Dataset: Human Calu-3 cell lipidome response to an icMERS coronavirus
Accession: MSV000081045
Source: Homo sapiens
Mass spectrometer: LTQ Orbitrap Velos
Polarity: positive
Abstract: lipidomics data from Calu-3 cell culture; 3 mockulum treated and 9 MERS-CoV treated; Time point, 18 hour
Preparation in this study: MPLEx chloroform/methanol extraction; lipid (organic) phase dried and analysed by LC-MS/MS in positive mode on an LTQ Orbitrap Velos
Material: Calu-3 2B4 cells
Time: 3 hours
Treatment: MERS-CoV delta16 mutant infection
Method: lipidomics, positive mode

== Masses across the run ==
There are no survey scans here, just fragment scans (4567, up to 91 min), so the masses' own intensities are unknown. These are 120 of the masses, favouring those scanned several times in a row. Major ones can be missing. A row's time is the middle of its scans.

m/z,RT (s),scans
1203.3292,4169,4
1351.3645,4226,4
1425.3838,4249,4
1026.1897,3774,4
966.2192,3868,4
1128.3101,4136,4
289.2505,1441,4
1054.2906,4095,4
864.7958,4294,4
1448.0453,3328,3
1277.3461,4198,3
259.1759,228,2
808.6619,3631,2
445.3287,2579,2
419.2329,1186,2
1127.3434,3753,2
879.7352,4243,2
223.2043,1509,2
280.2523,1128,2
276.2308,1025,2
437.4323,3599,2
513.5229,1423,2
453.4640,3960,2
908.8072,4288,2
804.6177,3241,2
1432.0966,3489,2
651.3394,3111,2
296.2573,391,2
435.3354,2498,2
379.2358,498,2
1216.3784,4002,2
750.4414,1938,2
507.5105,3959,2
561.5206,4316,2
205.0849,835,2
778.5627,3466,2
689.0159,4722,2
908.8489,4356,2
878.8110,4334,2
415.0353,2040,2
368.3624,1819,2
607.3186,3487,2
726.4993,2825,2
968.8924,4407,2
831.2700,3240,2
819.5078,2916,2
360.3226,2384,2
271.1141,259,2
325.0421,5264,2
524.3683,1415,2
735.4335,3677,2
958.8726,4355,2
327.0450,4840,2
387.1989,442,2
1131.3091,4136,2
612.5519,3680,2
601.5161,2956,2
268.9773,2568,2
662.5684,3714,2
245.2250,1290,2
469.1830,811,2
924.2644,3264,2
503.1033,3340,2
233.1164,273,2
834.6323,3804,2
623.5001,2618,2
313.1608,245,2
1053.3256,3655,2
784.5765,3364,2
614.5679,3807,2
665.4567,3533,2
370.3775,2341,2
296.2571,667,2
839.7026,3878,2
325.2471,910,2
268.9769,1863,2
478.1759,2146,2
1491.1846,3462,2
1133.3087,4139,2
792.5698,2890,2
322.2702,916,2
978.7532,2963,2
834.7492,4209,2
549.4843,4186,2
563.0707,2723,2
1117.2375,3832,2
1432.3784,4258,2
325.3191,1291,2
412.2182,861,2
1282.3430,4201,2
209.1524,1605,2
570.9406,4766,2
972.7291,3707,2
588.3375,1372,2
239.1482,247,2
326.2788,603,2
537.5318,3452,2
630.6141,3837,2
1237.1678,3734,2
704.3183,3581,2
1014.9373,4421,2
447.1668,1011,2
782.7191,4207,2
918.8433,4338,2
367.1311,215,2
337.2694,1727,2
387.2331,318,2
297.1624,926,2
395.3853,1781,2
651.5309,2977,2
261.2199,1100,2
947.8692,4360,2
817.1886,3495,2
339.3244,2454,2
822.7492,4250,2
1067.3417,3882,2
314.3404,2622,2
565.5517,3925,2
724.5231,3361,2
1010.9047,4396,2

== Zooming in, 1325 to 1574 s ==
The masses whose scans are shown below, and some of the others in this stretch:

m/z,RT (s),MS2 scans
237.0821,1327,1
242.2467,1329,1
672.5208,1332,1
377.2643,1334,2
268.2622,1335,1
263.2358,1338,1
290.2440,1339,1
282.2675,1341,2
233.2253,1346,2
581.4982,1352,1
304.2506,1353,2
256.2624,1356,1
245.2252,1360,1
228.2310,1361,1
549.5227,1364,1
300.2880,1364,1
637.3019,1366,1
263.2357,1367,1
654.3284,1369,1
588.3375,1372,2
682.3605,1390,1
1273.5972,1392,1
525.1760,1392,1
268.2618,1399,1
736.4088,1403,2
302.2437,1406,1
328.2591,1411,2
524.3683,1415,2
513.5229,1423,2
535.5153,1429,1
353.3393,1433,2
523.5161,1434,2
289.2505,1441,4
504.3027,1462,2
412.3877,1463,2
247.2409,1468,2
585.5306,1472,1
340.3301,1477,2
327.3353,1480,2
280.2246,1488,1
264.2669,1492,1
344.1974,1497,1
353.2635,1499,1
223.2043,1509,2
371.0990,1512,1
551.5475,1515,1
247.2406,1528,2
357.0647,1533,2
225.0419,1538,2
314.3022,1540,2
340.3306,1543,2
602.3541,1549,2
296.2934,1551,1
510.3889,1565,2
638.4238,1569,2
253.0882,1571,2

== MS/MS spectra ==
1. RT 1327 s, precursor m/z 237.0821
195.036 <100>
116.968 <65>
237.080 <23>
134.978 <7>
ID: Likely inorganic or metal-containing ion.

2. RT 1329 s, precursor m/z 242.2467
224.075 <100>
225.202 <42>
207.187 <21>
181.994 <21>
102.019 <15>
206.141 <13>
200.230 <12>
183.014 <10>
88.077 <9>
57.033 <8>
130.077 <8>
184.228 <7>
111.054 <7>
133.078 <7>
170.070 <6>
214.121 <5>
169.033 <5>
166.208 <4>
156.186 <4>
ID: Best ion formula, uncertain: C15H32NO+. A better scan would help confirm this. Much of the strong signal is not assigned to this ion.

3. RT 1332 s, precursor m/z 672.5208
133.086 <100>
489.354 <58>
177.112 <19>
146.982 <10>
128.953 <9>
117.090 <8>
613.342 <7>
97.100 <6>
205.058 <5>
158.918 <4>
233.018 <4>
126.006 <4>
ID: Tentatively CCCCCCCCCCCCCCOCCOCCOCCOCCOCCOCCOCCOCCOCCOCCO or a related isomer (C34H70O11, [M+NH4]+).
Possible structures for C34H70O11 [M+NH4]+ (probability): 43% CCCCCCCCCCCCCCOCCOCCOCCOCCOCCOCCOCCOCCOCCOCCO | 6% CCCCCCCCCCCCOCCOCCOCCOCCOCCOCCOCCOCCOCCOCCOCC | 51% other
Assigned peaks: m/z 97.100 C7H13+ | m/z 117.090 C6H13O2+ | m/z 133.086 C6H13O3+ | m/z 177.112 C8H17O4+

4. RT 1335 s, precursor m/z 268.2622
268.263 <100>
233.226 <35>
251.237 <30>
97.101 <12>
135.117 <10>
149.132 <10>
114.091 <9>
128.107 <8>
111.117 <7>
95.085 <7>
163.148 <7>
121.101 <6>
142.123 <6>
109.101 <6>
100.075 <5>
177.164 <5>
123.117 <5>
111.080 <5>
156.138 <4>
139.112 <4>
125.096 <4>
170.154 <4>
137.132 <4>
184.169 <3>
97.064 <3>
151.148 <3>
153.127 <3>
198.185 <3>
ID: A weak lead: FA 17:1 amide, C17H33NO, [M+H]+.
Assigned peaks: m/z 95.085 C7H11+ | m/z 97.064 C6H9O+ | m/z 97.101 C7H13+ | m/z 100.075 C5H10NO+ | m/z 109.101 C8H13+ | m/z 111.080 C7H11O+ | m/z 111.117 C8H15+ | m/z 114.091 C6H12NO+ | m/z 121.101 C9H13+ | m/z 123.117 C9H15+ | m/z 125.096 C8H13O+ | m/z 128.107 C7H14NO+ | m/z 135.117 C10H15+ | m/z 137.132 C10H17+ | m/z 139.112 C9H15O+ | m/z 142.123 C8H16NO+ | m/z 151.148 C11H19+ | m/z 153.127 C10H17O+ | m/z 156.138 C9H18NO+ | m/z 170.154 C10H20NO+ | m/z 184.169 C11H22NO+ | m/z 198.185 C12H24NO+ | m/z 233.226 C17H29+ | m/z 251.237 C17H31O+ | m/z 268.263 C17H34NO+ precursor

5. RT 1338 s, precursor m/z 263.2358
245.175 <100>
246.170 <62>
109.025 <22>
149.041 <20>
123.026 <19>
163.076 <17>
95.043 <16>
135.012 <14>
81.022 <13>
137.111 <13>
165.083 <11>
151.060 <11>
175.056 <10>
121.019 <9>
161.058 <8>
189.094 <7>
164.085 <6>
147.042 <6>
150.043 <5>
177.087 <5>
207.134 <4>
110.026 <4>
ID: Composition C18H31O+; not identified further. A better scan would help confirm this. Much of the strong signal is not assigned to this ion.

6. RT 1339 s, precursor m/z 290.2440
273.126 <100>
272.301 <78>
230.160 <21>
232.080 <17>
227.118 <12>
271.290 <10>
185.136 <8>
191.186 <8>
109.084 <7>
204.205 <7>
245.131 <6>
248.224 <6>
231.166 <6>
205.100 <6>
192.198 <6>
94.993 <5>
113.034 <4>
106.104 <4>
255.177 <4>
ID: Elutes with scan 4, and the two masses fit one molecule, C17H33NO, as [M+H]+ there and [M+Na]+ here. So this ion is probably C17H33NNaO+.

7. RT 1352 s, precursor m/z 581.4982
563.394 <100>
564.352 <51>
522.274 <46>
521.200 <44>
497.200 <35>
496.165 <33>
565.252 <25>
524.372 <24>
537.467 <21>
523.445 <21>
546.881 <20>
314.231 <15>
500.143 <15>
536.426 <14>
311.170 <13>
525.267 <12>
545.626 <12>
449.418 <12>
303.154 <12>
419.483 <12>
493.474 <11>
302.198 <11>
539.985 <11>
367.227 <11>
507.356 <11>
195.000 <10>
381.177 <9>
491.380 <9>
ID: Best ion formula, uncertain: C36H66N2NaO2+. Another ion of the same compound would help confirm this. Much of the strong signal is not assigned to this ion.

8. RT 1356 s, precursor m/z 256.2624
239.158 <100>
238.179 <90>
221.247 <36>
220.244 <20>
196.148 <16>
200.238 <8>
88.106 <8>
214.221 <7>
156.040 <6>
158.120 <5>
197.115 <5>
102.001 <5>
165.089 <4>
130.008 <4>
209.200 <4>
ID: Best ion formula, uncertain: C16H34NO+. A better scan would help confirm this. Much of the strong signal is not assigned to this ion.

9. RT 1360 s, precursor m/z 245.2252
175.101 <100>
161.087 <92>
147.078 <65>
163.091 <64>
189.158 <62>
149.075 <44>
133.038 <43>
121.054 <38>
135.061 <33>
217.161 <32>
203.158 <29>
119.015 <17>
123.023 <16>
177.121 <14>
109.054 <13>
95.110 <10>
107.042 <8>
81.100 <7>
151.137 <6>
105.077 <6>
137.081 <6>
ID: Composition C18H29+; not identified further. A better scan would help confirm this. Much of the strong signal is not assigned to this ion.

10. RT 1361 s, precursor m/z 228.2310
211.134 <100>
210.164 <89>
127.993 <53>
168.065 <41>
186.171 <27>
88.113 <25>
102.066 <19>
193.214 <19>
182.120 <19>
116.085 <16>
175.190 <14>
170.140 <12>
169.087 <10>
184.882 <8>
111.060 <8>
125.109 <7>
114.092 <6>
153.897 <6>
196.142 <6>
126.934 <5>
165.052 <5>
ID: Unknown.

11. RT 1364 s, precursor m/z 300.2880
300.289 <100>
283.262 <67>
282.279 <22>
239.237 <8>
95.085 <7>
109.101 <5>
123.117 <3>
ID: Likely Palmitoylethanolamide, CCCCCCCCCCCCCCCC(=O)NCCO or a close isomer (C18H37NO2, [M+H]+). Likely class: Organonitrogen compounds.
Assigned peaks: m/z 95.085 C7H11+ | m/z 109.101 C8H13+ | m/z 123.117 C9H15+ | m/z 239.237 C16H31O+ | m/z 282.279 C18H36NO+ | m/z 283.262 C18H35O2+ | m/z 300.289 C18H38NO2+ precursor

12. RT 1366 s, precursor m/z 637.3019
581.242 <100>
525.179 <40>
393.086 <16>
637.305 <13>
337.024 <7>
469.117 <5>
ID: Best ion formula, uncertain: C33H51O8P2+. Another ion of the same compound would help confirm this.
Assigned peaks: m/z 337.024 C11H15O8P2+ | m/z 393.086 C15H23O8P2+ | m/z 469.117 C21H27O8P2+ | m/z 525.179 C25H35O8P2+ | m/z 581.242 C29H43O8P2+ | m/z 637.305 C33H51O8P2+ precursor

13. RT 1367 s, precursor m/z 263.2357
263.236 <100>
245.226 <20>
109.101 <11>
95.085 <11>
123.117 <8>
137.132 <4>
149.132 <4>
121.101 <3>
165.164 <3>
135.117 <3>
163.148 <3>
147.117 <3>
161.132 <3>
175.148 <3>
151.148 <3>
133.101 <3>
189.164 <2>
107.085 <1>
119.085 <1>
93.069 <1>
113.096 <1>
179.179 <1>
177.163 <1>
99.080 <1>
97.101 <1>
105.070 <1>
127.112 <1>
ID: Likely the lipid FA 18:2 (C18H32O2, [M+H-H2O]+).
Assigned peaks: m/z 93.069 C7H9+ | m/z 95.085 C7H11+ | m/z 97.101 C7H13+ | m/z 99.080 C6H11O+ | m/z 105.070 C8H9+ | m/z 107.085 C8H11+ | m/z 109.101 C8H13+ | m/z 113.096 C7H13O+ | m/z 119.085 C9H11+ | m/z 121.101 C9H13+ | m/z 123.117 C9H15+ | m/z 127.112 C8H15O+ | m/z 133.101 C10H13+ | m/z 135.117 C10H15+ | m/z 137.132 C10H17+ | m/z 147.117 C11H15+ | m/z 149.132 C11H17+ | m/z 151.148 C11H19+ | m/z 161.132 C12H17+ | m/z 163.148 C12H19+ | m/z 165.164 C12H21+ | m/z 175.148 C13H19+ | m/z 177.163 C13H21+ | m/z 179.179 C13H23+ | m/z 189.164 C14H21+ | m/z 245.226 C18H29+ | m/z 263.236 C18H31O+ precursor

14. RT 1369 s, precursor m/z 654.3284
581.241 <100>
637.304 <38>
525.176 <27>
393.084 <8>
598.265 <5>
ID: Best ion formula, uncertain: C33H54NO8P2+.
Possible structures for C33H50O8P2 [M+NH4]+ (probability): 33% CC(C)(C)c1ccc(OP2(=O)OCC3(CO2)COP(=O)(Oc2ccc(C(C)(C)C)cc2C(C)(C)C)OC3)c(C(C)(C)C)c1 | 67% other
Assigned peaks: m/z 581.241 C29H43O8P2+ | m/z 637.304 C33H51O8P2+

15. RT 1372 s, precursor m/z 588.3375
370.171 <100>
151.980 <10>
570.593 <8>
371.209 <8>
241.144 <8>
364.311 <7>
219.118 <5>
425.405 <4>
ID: Best ion formula, uncertain: C33H47N3NaO5+. A better scan would help confirm this.

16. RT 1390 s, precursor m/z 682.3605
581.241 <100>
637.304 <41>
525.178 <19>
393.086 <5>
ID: Losses from the precursor: C2H7N to 637.304. Candidate ion formulas, none certain: C31H56NO15+, score 0.80. Assuming C31H56NO15+: assigned product ions: 637.304 C29H49O15+, 581.241 C25H41O15+, 525.178 C21H33O15+, 393.086 C11H21O15+.

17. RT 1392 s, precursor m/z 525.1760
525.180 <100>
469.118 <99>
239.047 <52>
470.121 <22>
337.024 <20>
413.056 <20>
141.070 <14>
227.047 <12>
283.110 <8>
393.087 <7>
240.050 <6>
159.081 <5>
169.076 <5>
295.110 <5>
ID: Best ion formula, uncertain: C29H25F4N2O3+. A better scan would help confirm this.

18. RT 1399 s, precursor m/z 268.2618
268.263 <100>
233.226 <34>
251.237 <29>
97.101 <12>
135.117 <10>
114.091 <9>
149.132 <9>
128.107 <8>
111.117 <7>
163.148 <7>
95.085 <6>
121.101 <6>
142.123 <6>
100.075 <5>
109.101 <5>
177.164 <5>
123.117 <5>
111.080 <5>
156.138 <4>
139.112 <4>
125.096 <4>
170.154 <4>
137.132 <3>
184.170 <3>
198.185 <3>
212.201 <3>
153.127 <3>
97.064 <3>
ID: Likely the lipid FA 17:1 amide (C17H33NO, [M+H]+).
Assigned peaks: m/z 95.085 C7H11+ | m/z 97.064 C6H9O+ | m/z 97.101 C7H13+ | m/z 100.075 C5H10NO+ | m/z 109.101 C8H13+ | m/z 111.080 C7H11O+ | m/z 111.117 C8H15+ | m/z 114.091 C6H12NO+ | m/z 121.101 C9H13+ | m/z 123.117 C9H15+ | m/z 125.096 C8H13O+ | m/z 128.107 C7H14NO+ | m/z 135.117 C10H15+ | m/z 137.132 C10H17+ | m/z 139.112 C9H15O+ | m/z 142.123 C8H16NO+ | m/z 153.127 C10H17O+ | m/z 156.138 C9H18NO+ | m/z 170.154 C10H20NO+ | m/z 184.170 C11H22NO+ | m/z 198.185 C12H24NO+ | m/z 212.201 C13H26NO+ | m/z 233.226 C17H29+ | m/z 251.237 C17H31O+ | m/z 268.263 C17H34NO+ precursor

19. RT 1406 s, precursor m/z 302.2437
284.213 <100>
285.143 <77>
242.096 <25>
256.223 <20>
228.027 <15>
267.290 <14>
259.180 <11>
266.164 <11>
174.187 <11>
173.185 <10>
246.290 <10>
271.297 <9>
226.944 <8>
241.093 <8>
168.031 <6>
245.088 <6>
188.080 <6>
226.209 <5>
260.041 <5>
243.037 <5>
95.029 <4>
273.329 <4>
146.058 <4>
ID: Composition C18H33NNaO+; not identified further. Another ion of the same compound would help confirm this.

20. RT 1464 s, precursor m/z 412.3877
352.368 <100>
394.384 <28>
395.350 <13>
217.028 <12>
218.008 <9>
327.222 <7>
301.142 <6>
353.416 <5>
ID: Best ion formula, uncertain: C24H50N3O2+.
Assigned peaks: m/z 352.368 C22H46N3+

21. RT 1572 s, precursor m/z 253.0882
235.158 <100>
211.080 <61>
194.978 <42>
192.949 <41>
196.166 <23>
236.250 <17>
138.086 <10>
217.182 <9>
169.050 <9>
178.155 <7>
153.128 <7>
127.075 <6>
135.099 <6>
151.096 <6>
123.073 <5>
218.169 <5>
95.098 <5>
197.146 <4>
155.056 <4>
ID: Low-mass fragments fit 151.096 C6H15O4+, 127.075 C7H11O2+.

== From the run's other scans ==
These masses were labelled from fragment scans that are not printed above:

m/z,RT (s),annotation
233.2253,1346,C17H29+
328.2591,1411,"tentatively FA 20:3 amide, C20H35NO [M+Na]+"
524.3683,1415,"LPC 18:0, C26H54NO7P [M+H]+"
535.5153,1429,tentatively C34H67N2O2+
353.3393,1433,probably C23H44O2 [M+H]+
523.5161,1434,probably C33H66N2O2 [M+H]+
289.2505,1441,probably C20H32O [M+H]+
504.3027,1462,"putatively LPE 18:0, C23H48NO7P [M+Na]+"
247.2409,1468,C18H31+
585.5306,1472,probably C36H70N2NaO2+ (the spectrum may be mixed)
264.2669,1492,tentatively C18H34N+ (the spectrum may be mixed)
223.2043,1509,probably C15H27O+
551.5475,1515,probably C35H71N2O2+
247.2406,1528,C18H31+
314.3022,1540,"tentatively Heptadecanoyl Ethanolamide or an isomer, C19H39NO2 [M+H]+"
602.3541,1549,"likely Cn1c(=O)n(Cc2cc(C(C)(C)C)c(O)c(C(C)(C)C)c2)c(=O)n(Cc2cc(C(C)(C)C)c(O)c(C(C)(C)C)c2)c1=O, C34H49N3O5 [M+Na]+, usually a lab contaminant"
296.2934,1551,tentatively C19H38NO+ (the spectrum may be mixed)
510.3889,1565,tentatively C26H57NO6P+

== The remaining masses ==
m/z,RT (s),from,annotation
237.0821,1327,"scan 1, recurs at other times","probably an inorganic or metal-containing ion (perhaps background, or a peak's tail)"
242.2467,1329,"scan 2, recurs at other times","tentatively C15H32NO+ (the spectrum may be mixed) (perhaps background, or a peak's tail)"
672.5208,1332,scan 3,"tentatively CCCCCCCCCCCCCCOCCOCCOCCOCCOCCOCCOCCOCCOCCOCCO or an isomer, C34H70O11 [M+NH4]+, usually a lab contaminant"
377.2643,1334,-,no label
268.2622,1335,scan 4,"tentatively FA 17:1 amide, C17H33NO [M+H]+, usually a lab contaminant"
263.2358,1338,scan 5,probably C18H31O+ (the spectrum may be mixed)
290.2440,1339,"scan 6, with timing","probably [M+Na]+ of the molecule that gives 268.2622 (tentatively FA 17:1 amide), usually a lab contaminant"
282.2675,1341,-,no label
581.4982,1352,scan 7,tentatively C36H66N2NaO2+ (the spectrum may be mixed)
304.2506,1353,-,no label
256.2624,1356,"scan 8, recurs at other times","tentatively C16H34NO+ (the spectrum may be mixed) (perhaps background, or a peak's tail)"
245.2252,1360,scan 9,probably C18H29+ (the spectrum may be mixed)
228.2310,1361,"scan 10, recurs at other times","no label (perhaps background, or a peak's tail)"
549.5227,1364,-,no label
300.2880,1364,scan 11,"likely Palmitoylethanolamide or an isomer, C18H37NO2 [M+H]+"
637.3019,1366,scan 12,tentatively C33H51O8P2+
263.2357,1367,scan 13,"likely FA 18:2, C18H32O2 [M+H-H2O]+"
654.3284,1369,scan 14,tentatively C33H54NO8P2+
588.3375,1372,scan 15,tentatively C33H47N3NaO5+
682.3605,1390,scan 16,no label
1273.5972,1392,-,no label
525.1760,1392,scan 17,tentatively C29H25F4N2O3+
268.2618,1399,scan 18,"likely FA 17:1 amide, C17H33NO [M+H]+, usually a lab contaminant"
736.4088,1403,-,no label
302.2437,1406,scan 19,probably C18H33NNaO+
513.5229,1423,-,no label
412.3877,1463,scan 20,tentatively C24H50N3O2+
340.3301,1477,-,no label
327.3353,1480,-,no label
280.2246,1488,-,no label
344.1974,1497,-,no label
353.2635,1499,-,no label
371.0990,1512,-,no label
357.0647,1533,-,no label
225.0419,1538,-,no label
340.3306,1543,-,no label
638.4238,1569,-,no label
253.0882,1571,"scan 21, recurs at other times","no label (perhaps background, or a peak's tail)"

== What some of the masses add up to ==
- At 1335 s, 2 masses probably come from one molecule, tentatively FA 17:1 amide (C17H33NO), usually a lab contaminant: 268.2622 [M+H]+ and 290.2440 [M+Na]+.